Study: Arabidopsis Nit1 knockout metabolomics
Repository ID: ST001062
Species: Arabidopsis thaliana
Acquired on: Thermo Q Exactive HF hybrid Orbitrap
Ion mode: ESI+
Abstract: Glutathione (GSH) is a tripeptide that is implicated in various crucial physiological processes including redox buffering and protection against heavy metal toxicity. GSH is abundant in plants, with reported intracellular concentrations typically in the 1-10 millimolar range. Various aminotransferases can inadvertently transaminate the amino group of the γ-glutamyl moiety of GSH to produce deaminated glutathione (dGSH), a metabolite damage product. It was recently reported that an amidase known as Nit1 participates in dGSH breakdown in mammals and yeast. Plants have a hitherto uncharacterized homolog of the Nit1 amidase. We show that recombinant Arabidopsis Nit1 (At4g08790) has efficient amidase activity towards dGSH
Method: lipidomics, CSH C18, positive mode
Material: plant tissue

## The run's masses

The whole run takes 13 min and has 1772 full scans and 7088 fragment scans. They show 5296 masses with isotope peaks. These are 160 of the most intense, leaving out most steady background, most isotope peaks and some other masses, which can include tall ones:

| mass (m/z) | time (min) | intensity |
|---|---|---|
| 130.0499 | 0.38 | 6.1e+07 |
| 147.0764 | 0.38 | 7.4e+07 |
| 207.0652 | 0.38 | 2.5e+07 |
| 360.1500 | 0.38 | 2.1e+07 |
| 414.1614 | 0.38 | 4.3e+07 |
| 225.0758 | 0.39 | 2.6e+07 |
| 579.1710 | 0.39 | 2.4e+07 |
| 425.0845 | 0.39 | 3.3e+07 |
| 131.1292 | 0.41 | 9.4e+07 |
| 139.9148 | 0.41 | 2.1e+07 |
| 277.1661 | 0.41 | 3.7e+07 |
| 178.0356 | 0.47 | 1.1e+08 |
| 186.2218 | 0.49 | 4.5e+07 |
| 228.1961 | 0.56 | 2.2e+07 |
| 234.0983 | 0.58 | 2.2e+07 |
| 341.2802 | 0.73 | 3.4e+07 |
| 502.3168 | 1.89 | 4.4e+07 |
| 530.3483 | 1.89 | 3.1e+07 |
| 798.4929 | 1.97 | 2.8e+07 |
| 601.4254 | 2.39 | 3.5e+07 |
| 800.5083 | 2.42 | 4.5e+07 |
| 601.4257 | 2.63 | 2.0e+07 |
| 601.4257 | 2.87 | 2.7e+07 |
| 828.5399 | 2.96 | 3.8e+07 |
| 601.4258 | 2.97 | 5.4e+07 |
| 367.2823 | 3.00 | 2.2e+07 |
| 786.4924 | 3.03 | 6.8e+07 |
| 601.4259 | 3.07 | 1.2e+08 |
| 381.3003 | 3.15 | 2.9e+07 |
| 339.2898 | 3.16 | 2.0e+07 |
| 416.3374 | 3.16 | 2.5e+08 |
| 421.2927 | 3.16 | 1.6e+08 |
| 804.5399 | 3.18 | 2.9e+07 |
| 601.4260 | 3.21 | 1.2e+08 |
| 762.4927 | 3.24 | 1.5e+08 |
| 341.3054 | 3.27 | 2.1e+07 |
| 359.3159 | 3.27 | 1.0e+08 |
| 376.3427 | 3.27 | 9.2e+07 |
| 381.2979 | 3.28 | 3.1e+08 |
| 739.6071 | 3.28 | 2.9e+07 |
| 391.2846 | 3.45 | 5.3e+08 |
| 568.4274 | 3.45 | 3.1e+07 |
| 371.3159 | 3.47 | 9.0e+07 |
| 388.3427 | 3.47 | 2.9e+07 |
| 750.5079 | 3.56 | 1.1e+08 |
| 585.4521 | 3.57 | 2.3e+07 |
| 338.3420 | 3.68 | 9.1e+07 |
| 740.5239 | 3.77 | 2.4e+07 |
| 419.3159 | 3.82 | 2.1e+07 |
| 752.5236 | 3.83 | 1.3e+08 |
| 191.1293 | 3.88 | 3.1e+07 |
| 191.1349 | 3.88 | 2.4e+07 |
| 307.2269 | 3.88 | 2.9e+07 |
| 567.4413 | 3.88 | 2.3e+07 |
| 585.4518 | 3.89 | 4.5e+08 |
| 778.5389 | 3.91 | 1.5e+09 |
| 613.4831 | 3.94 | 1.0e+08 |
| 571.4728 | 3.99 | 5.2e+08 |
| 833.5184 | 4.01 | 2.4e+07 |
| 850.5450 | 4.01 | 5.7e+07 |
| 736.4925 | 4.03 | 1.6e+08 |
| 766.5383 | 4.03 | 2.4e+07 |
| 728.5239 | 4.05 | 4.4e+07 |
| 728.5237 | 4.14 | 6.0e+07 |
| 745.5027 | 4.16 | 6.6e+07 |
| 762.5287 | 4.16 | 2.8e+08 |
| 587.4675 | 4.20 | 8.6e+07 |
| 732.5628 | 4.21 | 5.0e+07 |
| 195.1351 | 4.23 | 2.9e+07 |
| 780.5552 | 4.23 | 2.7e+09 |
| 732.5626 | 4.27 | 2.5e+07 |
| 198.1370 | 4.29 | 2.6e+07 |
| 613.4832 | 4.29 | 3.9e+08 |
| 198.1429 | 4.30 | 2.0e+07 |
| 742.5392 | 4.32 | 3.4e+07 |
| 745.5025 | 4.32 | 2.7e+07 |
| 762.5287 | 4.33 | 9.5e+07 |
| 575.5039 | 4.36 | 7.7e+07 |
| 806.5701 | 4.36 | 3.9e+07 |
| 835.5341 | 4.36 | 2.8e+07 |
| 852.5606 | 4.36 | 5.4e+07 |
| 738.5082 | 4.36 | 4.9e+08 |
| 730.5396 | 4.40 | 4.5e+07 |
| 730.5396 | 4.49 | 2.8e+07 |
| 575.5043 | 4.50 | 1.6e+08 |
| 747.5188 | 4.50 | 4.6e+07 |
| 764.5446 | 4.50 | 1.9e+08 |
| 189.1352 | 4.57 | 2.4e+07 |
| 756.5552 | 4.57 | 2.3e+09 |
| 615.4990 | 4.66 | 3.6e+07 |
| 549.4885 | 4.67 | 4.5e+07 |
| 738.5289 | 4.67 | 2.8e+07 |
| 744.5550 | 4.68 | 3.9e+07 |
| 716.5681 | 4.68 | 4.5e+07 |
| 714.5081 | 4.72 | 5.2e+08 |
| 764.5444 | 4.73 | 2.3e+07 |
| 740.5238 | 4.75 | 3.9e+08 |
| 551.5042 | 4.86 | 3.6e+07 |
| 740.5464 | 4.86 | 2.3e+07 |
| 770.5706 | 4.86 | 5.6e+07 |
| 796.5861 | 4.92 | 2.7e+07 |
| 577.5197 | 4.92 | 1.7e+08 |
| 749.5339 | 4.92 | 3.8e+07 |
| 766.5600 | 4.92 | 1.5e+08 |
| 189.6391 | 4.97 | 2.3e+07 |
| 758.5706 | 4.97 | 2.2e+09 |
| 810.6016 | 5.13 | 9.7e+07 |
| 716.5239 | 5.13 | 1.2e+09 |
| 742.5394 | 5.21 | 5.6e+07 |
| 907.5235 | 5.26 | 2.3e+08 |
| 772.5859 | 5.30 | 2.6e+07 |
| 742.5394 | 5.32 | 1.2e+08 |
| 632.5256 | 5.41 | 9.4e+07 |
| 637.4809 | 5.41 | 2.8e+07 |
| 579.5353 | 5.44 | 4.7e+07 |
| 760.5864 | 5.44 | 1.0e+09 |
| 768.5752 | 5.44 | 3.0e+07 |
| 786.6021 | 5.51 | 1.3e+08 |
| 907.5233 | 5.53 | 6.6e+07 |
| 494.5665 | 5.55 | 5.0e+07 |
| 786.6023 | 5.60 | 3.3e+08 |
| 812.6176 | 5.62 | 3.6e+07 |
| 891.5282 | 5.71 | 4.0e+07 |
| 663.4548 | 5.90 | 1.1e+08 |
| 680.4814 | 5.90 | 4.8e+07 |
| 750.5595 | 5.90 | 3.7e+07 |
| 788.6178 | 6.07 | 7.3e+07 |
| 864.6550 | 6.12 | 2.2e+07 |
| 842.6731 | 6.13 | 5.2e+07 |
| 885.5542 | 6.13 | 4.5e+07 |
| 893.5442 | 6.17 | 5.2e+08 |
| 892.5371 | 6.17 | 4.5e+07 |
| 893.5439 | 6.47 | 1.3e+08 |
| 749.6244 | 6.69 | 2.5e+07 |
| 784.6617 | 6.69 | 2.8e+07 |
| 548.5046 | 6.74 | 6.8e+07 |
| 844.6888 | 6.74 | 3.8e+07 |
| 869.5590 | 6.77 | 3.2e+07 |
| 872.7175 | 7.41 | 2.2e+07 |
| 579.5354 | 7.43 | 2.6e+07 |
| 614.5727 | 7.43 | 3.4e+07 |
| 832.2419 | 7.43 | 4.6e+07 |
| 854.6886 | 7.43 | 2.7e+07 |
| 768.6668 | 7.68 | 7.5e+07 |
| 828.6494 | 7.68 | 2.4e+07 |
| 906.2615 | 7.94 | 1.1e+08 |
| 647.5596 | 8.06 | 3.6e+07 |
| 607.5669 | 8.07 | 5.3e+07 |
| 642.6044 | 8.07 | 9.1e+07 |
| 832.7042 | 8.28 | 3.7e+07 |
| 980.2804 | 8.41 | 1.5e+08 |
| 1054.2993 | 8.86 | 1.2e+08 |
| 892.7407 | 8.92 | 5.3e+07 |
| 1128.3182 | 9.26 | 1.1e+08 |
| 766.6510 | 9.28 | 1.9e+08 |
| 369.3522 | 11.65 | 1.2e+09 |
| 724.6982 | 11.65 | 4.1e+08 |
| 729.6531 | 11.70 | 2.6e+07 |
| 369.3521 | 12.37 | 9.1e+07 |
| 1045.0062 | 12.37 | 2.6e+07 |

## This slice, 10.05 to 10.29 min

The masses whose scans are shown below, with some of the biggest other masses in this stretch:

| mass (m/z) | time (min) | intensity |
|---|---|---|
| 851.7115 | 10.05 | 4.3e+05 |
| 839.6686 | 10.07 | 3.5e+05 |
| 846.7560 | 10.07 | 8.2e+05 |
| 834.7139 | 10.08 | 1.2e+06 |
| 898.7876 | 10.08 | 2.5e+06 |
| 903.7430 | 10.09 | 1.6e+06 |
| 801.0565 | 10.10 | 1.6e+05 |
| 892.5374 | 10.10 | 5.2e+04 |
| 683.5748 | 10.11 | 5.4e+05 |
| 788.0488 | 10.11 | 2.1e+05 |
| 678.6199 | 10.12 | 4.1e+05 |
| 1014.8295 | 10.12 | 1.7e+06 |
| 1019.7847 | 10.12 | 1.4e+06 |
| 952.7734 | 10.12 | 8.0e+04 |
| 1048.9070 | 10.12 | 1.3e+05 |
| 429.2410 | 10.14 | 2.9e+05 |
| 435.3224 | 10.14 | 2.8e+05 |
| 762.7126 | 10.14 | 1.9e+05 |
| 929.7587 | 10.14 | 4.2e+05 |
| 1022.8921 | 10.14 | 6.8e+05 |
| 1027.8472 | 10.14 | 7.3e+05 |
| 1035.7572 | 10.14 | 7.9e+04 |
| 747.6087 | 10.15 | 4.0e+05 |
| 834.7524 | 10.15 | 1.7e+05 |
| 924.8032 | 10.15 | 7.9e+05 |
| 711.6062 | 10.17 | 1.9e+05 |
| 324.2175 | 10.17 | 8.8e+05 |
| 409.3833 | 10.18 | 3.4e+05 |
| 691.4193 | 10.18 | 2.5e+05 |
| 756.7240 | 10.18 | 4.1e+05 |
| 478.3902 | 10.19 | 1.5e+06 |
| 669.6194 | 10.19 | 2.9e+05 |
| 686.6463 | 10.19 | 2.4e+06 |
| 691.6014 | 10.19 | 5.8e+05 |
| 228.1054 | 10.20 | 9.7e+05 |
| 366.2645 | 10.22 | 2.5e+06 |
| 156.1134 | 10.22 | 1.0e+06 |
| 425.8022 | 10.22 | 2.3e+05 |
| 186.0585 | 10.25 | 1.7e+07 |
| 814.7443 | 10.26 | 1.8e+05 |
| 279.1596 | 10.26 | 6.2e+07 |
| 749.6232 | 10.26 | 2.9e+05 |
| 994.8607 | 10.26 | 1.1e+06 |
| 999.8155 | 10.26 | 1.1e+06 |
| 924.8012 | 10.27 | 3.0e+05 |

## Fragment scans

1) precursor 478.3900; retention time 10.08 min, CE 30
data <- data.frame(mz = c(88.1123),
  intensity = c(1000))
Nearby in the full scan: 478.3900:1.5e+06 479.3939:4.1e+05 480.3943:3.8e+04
Best ion formula, uncertain: C29H52NO4+. (p = 0.77).
Fragment ions:
m/z 88.1123 C5H14N+

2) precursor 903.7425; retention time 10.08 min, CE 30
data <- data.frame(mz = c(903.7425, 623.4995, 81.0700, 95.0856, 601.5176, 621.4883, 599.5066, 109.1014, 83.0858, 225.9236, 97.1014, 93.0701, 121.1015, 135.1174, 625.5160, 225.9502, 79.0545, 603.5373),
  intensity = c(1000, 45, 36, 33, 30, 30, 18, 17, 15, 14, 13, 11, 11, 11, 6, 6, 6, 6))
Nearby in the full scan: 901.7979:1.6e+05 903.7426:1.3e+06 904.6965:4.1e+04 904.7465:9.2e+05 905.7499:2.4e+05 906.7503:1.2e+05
The ion is C57H100NaO6+. (p = 0.98). Likely class: Glycerolipids.
Fragment ions:
m/z 79.0545 C6H7+
m/z 81.0700 C6H9+
m/z 83.0858 C6H11+
m/z 93.0701 C7H9+
m/z 95.0856 C7H11+
m/z 97.1014 C7H13+
m/z 109.1014 C8H13+
m/z 121.1015 C9H13+
m/z 135.1174 C10H15+
m/z 601.5176 C37H70NaO4+
m/z 603.5373 C39H71O4+
m/z 621.4883 C41H65O4+
m/z 625.5160 C39H70NaO4+
m/z 903.7425 precursor

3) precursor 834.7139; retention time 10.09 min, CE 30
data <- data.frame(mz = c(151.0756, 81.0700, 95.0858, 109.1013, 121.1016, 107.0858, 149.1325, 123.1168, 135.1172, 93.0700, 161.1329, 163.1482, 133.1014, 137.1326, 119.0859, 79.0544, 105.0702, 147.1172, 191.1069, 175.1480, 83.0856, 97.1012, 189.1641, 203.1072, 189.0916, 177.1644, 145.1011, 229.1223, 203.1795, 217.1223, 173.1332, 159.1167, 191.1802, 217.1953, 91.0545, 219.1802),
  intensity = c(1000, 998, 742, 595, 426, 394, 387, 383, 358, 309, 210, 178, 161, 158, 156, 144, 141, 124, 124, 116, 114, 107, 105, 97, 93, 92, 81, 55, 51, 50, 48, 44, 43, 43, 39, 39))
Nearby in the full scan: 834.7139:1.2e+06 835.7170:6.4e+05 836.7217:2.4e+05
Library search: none. No formula scored well. By mass alone: 163.1482 C12H19+, 161.1329 C12H17+, 151.0756 C9H11O2+, 149.1325 C11H17+, 147.1172 C11H15+, 145.1011 C11H13+, 137.1326 C10H17+, 135.1172 C10H15+, 133.1014 C10H13+, 123.1168 C9H15+, 121.1016 C9H13+, 119.0859 C9H11+, 109.1013 C8H13+, 107.0858 C8H11+, 105.0702 C8H9+, 97.1012 C7H13+, 95.0858 C7H11+, 93.0700 C7H9+, 83.0856 C6H11+, 81.0700 C6H9+, 79.0544 C6H7+.

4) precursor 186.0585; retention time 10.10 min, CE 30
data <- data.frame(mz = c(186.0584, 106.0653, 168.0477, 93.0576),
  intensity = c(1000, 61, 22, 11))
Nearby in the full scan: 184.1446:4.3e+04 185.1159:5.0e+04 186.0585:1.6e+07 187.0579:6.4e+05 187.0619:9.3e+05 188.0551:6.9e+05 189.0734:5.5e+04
Best ion formula, uncertain: C8H12NO2S+. This spectrum alone may not be enough to confirm it. (p = 0.82).
Fragment ions:
m/z 93.0576 C6H7N+•
m/z 106.0653 C7H8N+ (loss of CH4O2S)
m/z 168.0477 C8H10NOS+ (loss of H2O)
m/z 186.0584 precursor

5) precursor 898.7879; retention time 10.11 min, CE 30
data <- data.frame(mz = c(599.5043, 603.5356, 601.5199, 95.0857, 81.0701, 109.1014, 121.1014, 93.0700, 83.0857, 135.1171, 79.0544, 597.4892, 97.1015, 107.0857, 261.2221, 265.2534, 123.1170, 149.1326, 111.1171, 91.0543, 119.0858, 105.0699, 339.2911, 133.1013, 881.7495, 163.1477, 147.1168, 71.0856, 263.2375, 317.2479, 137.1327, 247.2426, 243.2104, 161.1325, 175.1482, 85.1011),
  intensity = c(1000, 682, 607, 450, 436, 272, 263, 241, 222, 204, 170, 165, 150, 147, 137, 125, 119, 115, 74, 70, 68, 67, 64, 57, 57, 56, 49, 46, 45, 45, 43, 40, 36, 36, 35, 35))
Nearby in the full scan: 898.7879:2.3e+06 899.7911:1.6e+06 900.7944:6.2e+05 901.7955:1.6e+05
Lipid: TG 54:5 (C57H100O6, [M+NH4]+).
Fragment ions:
m/z 71.0856 C5H11+
m/z 79.0544 C6H7+
m/z 81.0701 C6H9+
m/z 83.0857 C6H11+
m/z 91.0543 C7H7+
m/z 93.0700 C7H9+
m/z 95.0857 C7H11+
m/z 97.1015 C7H13+
m/z 105.0699 C8H9+
m/z 107.0857 C8H11+
m/z 109.1014 C8H13+
m/z 111.1171 C8H15+
m/z 119.0858 C9H11+
m/z 121.1014 C9H13+
m/z 123.1170 C9H15+
m/z 133.1013 C10H13+
m/z 135.1171 C10H15+
m/z 137.1327 C10H17+
m/z 147.1168 C11H15+
m/z 149.1326 C11H17+
m/z 163.1477 C12H19+
m/z 261.2221 C18H29O+
m/z 263.2375 C18H31O+
m/z 265.2534 C18H33O+
m/z 317.2479 C21H33O2+
m/z 597.4892 C39H65O4+
m/z 599.5043 C39H67O4+
m/z 601.5199 C39H69O4+
m/z 603.5356 C39H71O4+

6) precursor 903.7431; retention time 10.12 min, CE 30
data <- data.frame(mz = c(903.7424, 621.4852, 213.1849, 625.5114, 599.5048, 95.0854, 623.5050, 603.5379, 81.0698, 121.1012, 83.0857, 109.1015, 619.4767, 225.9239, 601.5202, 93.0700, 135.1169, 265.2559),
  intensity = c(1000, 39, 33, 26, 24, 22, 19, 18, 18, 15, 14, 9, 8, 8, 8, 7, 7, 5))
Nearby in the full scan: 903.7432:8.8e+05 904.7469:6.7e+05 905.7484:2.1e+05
Comes out with scan 5, and together they fit one molecule, C57H100O6, as [M+NH4]+ there and [M+Na]+ here. The ion is then C57H100NaO6+.
Fragment ions:
m/z 81.0698 C6H9+
m/z 83.0857 C6H11+
m/z 93.0700 C7H9+
m/z 95.0854 C7H11+
m/z 109.1015 C8H13+
m/z 121.1012 C9H13+
m/z 135.1169 C10H15+
m/z 213.1849 C13H25O2+
m/z 599.5048 C39H67O4+
m/z 601.5202 C39H69O4+
m/z 621.4852 C39H66NaO4+
m/z 623.5050 C41H67O4+
m/z 903.7424 precursor

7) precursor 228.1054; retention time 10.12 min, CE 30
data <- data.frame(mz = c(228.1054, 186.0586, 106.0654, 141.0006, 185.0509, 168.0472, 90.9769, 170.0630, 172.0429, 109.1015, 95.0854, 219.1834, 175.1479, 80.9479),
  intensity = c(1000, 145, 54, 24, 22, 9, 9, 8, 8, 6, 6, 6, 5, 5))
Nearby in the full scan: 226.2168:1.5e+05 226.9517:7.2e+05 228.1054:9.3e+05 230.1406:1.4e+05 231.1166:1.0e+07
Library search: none. Formula candidates: C11H18NO2S+ 0.84. The first would be C11H17NO2S as [M+H]+. If C11H18NO2S+: peaks explained: 186.0586 C8H12NO2S+, 172.0429 C7H10NO2S+, 170.0630 C8H12NOS+, 168.0472 C8H10NOS+, 141.0006 C6H5O2S+, 109.1015 C8H13+, 106.0654 C7H8N+, 95.0854 C7H11+. Precursor loses C3H6 to 186.0586.

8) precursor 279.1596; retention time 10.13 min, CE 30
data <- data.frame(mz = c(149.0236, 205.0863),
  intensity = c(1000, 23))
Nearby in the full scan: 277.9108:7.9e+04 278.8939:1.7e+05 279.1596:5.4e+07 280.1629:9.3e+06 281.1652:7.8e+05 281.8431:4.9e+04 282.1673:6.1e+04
Tentatively Dibutyl phthalate, CCCCOC(=O)c1ccccc1C(=O)OCCCC or a related isomer (C16H22O4, [M+H]+). (p = 0.63). Likely class: Benzene and substituted derivatives.
Candidates for C16H22O4 [M+H]+, with the chance of each:
Dibutyl phthalate, CCCCOC(=O)c1ccccc1C(=O)OCCCC (48%)
Diisobutyl phthalate, CC(C)COC(=O)c1ccccc1C(=O)OCC(C)C (7%)
Octyl hydrogen phthalate, CCCCCCCCOC(=O)c1ccccc1C(=O)O (5%)
MEHP, CCCCC(CC)COC(=O)c1ccccc1C(=O)O (4%)
other (36%)
Fragment ions:
m/z 149.0236 C8H5O3+ (loss of C8H18O)

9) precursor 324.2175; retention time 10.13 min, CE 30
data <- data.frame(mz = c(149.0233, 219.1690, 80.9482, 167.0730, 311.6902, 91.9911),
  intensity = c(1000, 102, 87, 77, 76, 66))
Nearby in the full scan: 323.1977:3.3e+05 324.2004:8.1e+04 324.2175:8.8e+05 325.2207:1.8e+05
Best ion formula, uncertain: C18H30NO4+. (p = 0.73).
Fragment ions:
m/z 149.0233 C8H5O3+

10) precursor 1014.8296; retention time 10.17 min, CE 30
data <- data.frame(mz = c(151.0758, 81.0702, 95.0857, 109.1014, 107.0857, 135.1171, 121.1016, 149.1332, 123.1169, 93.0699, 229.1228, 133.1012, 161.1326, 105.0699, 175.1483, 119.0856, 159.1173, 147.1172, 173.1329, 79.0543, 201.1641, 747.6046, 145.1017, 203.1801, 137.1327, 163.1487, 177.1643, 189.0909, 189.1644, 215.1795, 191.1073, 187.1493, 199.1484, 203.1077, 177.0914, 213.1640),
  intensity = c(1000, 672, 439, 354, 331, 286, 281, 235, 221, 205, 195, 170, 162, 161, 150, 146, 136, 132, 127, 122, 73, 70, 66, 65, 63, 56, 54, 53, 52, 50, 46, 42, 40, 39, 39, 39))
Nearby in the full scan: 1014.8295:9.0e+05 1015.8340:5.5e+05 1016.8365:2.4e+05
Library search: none. No formula scored well. By mass alone: 173.1329 C13H17+, 163.1487 C12H19+, 161.1326 C12H17+, 159.1173 C12H15+, 151.0758 C9H11O2+, 149.1332 C11H17+, 147.1172 C11H15+, 145.1017 C11H13+, 137.1327 C10H17+, 135.1171 C10H15+, 133.1012 C10H13+, 123.1169 C9H15+, 121.1016 C9H13+, 119.0856 C9H11+, 109.1014 C8H13+, 107.0857 C8H11+, 105.0699 C8H9+, 95.0857 C7H11+, 93.0699 C7H9+, 81.0702 C6H9+, 79.0543 C6H7+.

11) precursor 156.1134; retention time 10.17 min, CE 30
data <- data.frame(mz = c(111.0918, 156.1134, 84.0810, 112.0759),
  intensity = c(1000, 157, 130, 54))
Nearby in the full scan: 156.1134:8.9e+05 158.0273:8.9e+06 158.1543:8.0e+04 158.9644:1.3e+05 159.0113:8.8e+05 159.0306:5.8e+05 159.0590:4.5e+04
Ion C7H14N3O+, likely [M+H]+ of C7H13N3O; structure open. (p = 0.71).
Fragment ions:
m/z 84.0810 C5H10N+ (loss of C2H4N2O)
m/z 111.0918 C6H11N2+ (loss of CH3NO)
m/z 112.0759 C6H10NO+ (loss of CH4N2)
m/z 156.1134 precursor

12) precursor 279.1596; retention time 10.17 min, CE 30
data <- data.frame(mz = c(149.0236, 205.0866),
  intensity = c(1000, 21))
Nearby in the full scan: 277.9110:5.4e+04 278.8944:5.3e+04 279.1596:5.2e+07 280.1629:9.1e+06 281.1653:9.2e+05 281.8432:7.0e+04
Tentatively Dibutyl phthalate, CCCCOC(=O)c1ccccc1C(=O)OCCCC or a related isomer (C16H22O4, [M+H]+). (p = 0.64). Likely class: Benzene and substituted derivatives.
Candidates for C16H22O4 [M+H]+, with the chance of each:
Dibutyl phthalate, CCCCOC(=O)c1ccccc1C(=O)OCCCC (48%)
Diisobutyl phthalate, CC(C)COC(=O)c1ccccc1C(=O)OCC(C)C (7%)
Octyl hydrogen phthalate, CCCCCCCCOC(=O)c1ccccc1C(=O)O (5%)
MEHP, CCCCC(CC)COC(=O)c1ccccc1C(=O)O (4%)
other (36%)
Fragment ions:
m/z 149.0236 C8H5O3+ (loss of C8H18O)

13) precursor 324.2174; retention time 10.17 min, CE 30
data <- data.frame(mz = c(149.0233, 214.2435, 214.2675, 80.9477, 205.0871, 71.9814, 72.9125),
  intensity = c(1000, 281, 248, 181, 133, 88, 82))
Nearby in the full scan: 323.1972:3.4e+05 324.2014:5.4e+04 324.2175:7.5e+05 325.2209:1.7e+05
Best ion formula, uncertain: C18H30NO4+. This scan alone may not settle the call. (p = 0.88).
Fragment ions:
m/z 149.0233 C8H5O3+

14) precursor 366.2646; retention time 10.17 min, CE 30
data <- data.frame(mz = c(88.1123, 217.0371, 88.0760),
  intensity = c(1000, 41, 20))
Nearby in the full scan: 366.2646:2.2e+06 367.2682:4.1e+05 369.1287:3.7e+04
Best ion formula, uncertain: C21H36NO4+. (p = 0.74).
Fragment ions:
m/z 88.1123 C5H14N+

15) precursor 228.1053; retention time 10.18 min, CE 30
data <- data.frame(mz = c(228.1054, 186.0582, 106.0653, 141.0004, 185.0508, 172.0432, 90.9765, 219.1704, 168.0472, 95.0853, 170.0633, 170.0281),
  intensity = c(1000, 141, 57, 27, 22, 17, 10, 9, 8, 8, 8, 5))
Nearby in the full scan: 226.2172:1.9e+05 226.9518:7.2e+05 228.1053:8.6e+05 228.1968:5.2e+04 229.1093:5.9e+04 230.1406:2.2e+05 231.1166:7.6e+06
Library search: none. Formula candidates: C11H18NO2S+ 0.82. The first would be C11H17NO2S as [M+H]+. If C11H18NO2S+: peaks explained: 186.0582 C8H12NO2S+, 172.0432 C7H10NO2S+, 170.0633 C8H12NOS+, 168.0472 C8H10NOS+, 141.0004 C6H5O2S+, 106.0653 C7H8N+, 95.0853 C7H11+. Precursor loses C3H6 to 186.0582, C4H8 to 172.0432.

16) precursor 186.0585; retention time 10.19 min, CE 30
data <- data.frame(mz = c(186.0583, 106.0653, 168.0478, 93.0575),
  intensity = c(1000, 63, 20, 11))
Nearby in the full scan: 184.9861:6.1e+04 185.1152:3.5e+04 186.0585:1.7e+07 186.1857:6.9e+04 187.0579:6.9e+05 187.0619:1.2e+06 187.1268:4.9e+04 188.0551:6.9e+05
Best ion formula, uncertain: C8H12NO2S+. This spectrum alone may not be enough to confirm it. (p = 0.82).
Fragment ions:
m/z 93.0575 C6H7N+•
m/z 106.0653 C7H8N+ (loss of CH4O2S)
m/z 168.0478 C8H10NOS+ (loss of H2O)
m/z 186.0583 precursor

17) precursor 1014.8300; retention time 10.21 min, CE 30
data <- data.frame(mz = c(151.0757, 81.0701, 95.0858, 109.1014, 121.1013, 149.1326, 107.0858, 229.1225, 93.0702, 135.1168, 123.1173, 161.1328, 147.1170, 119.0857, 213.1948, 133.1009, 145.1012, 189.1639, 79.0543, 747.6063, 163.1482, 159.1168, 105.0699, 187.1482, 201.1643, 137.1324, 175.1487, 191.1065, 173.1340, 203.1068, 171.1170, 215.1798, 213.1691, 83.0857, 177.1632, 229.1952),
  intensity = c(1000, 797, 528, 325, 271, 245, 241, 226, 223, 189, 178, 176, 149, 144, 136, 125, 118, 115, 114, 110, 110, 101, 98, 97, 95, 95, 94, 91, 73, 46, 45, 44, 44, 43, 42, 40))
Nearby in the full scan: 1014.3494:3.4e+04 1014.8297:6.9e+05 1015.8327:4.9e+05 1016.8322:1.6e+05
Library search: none. No formula scored well. By mass alone: 163.1482 C12H19+, 161.1328 C12H17+, 159.1168 C12H15+, 151.0757 C9H11O2+, 149.1326 C11H17+, 147.1170 C11H15+, 145.1012 C11H13+, 137.1324 C10H17+, 135.1168 C10H15+, 133.1009 C10H13+, 123.1173 C9H15+, 121.1013 C9H13+, 119.0857 C9H11+, 109.1014 C8H13+, 107.0858 C8H11+, 105.0699 C8H9+, 95.0858 C7H11+, 93.0702 C7H9+, 81.0701 C6H9+, 79.0543 C6H7+.

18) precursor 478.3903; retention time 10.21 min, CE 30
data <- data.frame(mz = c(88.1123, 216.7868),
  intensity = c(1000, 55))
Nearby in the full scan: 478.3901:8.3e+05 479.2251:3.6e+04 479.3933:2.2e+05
Best ion formula, uncertain: C29H52NO4+. (p = 0.61).
Fragment ions:
m/z 88.1123 C5H14N+

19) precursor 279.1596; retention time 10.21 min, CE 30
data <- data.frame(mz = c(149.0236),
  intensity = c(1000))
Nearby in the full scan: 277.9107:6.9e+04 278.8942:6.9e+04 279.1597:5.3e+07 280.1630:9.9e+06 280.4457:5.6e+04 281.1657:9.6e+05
Tentatively Dibutyl phthalate, CCCCOC(=O)c1ccccc1C(=O)OCCCC or a related isomer (C16H22O4, [M+H]+). (p = 0.63). Likely class: Benzene and substituted derivatives.
Candidates for C16H22O4 [M+H]+, with the chance of each:
Dibutyl phthalate, CCCCOC(=O)c1ccccc1C(=O)OCCCC (47%)
Diisobutyl phthalate, CC(C)COC(=O)c1ccccc1C(=O)OCC(C)C (7%)
Octyl hydrogen phthalate, CCCCCCCCOC(=O)c1ccccc1C(=O)O (5%)
MEHP, CCCCC(CC)COC(=O)c1ccccc1C(=O)O (4%)
other (37%)
Fragment ions:
m/z 149.0236 C8H5O3+ (loss of C8H18O)

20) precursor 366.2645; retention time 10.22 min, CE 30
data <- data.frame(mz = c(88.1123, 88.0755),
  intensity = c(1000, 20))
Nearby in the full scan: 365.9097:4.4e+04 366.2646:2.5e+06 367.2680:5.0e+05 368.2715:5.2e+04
Best ion formula, uncertain: C21H36NO4+. (p = 0.87).
Fragment ions:
m/z 88.1123 C5H14N+

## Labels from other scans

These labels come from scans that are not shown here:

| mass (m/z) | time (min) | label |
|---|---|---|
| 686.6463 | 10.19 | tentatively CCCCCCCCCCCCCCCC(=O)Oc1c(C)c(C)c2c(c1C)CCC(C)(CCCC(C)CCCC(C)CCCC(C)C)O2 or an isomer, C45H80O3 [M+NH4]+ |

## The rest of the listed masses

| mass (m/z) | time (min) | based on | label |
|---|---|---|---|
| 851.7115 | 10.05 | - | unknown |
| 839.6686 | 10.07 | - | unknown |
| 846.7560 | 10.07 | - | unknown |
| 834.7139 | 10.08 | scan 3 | unknown |
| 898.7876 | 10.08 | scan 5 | TG 54:5, C57H100O6 [M+NH4]+ |
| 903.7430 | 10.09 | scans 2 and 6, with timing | probably [M+Na]+ of the molecule that gives 898.7876 (TG 54:5) |
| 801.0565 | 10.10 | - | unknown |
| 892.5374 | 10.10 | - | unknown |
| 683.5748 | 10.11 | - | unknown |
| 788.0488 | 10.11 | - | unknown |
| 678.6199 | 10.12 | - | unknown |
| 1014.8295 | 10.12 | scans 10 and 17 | unknown |
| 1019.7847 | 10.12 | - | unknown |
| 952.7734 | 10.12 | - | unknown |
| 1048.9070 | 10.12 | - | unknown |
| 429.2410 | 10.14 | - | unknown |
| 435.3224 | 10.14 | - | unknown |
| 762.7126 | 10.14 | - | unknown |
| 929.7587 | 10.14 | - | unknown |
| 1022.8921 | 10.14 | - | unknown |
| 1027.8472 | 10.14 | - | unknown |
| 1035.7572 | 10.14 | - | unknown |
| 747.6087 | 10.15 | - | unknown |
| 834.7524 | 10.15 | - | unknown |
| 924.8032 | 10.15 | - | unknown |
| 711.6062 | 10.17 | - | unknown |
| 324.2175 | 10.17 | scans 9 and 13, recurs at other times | tentatively C18H30NO4+ (perhaps background, or a peak's tail) |
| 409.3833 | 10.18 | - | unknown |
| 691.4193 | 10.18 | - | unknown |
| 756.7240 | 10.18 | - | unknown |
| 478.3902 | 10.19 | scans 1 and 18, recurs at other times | tentatively C29H52NO4+ (perhaps background, or a peak's tail) |
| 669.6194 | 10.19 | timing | probably [M+H]+ of the molecule that gives 686.6463 (C45H80O3) |
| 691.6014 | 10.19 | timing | probably [M+Na]+ of the molecule that gives 686.6463 (C45H80O3) |
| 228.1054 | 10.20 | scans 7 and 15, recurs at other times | unknown (perhaps background, or a peak's tail) |
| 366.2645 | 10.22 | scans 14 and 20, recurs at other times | tentatively C21H36NO4+ (perhaps background, or a peak's tail) |
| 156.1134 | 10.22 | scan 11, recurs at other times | probably C7H13N3O [M+H]+ (perhaps background, or a peak's tail) |
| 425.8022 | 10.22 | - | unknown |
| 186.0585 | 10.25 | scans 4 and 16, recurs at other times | tentatively C8H12NO2S+ (perhaps background, or a peak's tail) |
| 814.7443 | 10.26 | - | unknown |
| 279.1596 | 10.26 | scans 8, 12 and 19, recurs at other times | tentatively Dibutyl phthalate or an isomer, C16H22O4 [M+H]+, usually a lab contaminant (perhaps background, or a peak's tail) |
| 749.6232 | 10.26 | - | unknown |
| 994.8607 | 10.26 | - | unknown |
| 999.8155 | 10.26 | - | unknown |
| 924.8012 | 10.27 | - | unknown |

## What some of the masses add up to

- At 10.08 min, 2 masses probably come from one molecule, TG 54:5 (C57H100O6): 898.7876 [M+NH4]+ and 903.7430 [M+Na]+.
- At 10.19 min, 3 masses probably come from one molecule, tentatively CCCCCCCCCCCCCCCC(=O)Oc1c(C)c(C)c2c(c1C)CCC(C)(CCCC(C)CCCC(C)CCCC(C)C)O2 or an isomer (C45H80O3): 686.6463 [M+NH4]+, 669.6194 [M+H]+ and 691.6014 [M+Na]+.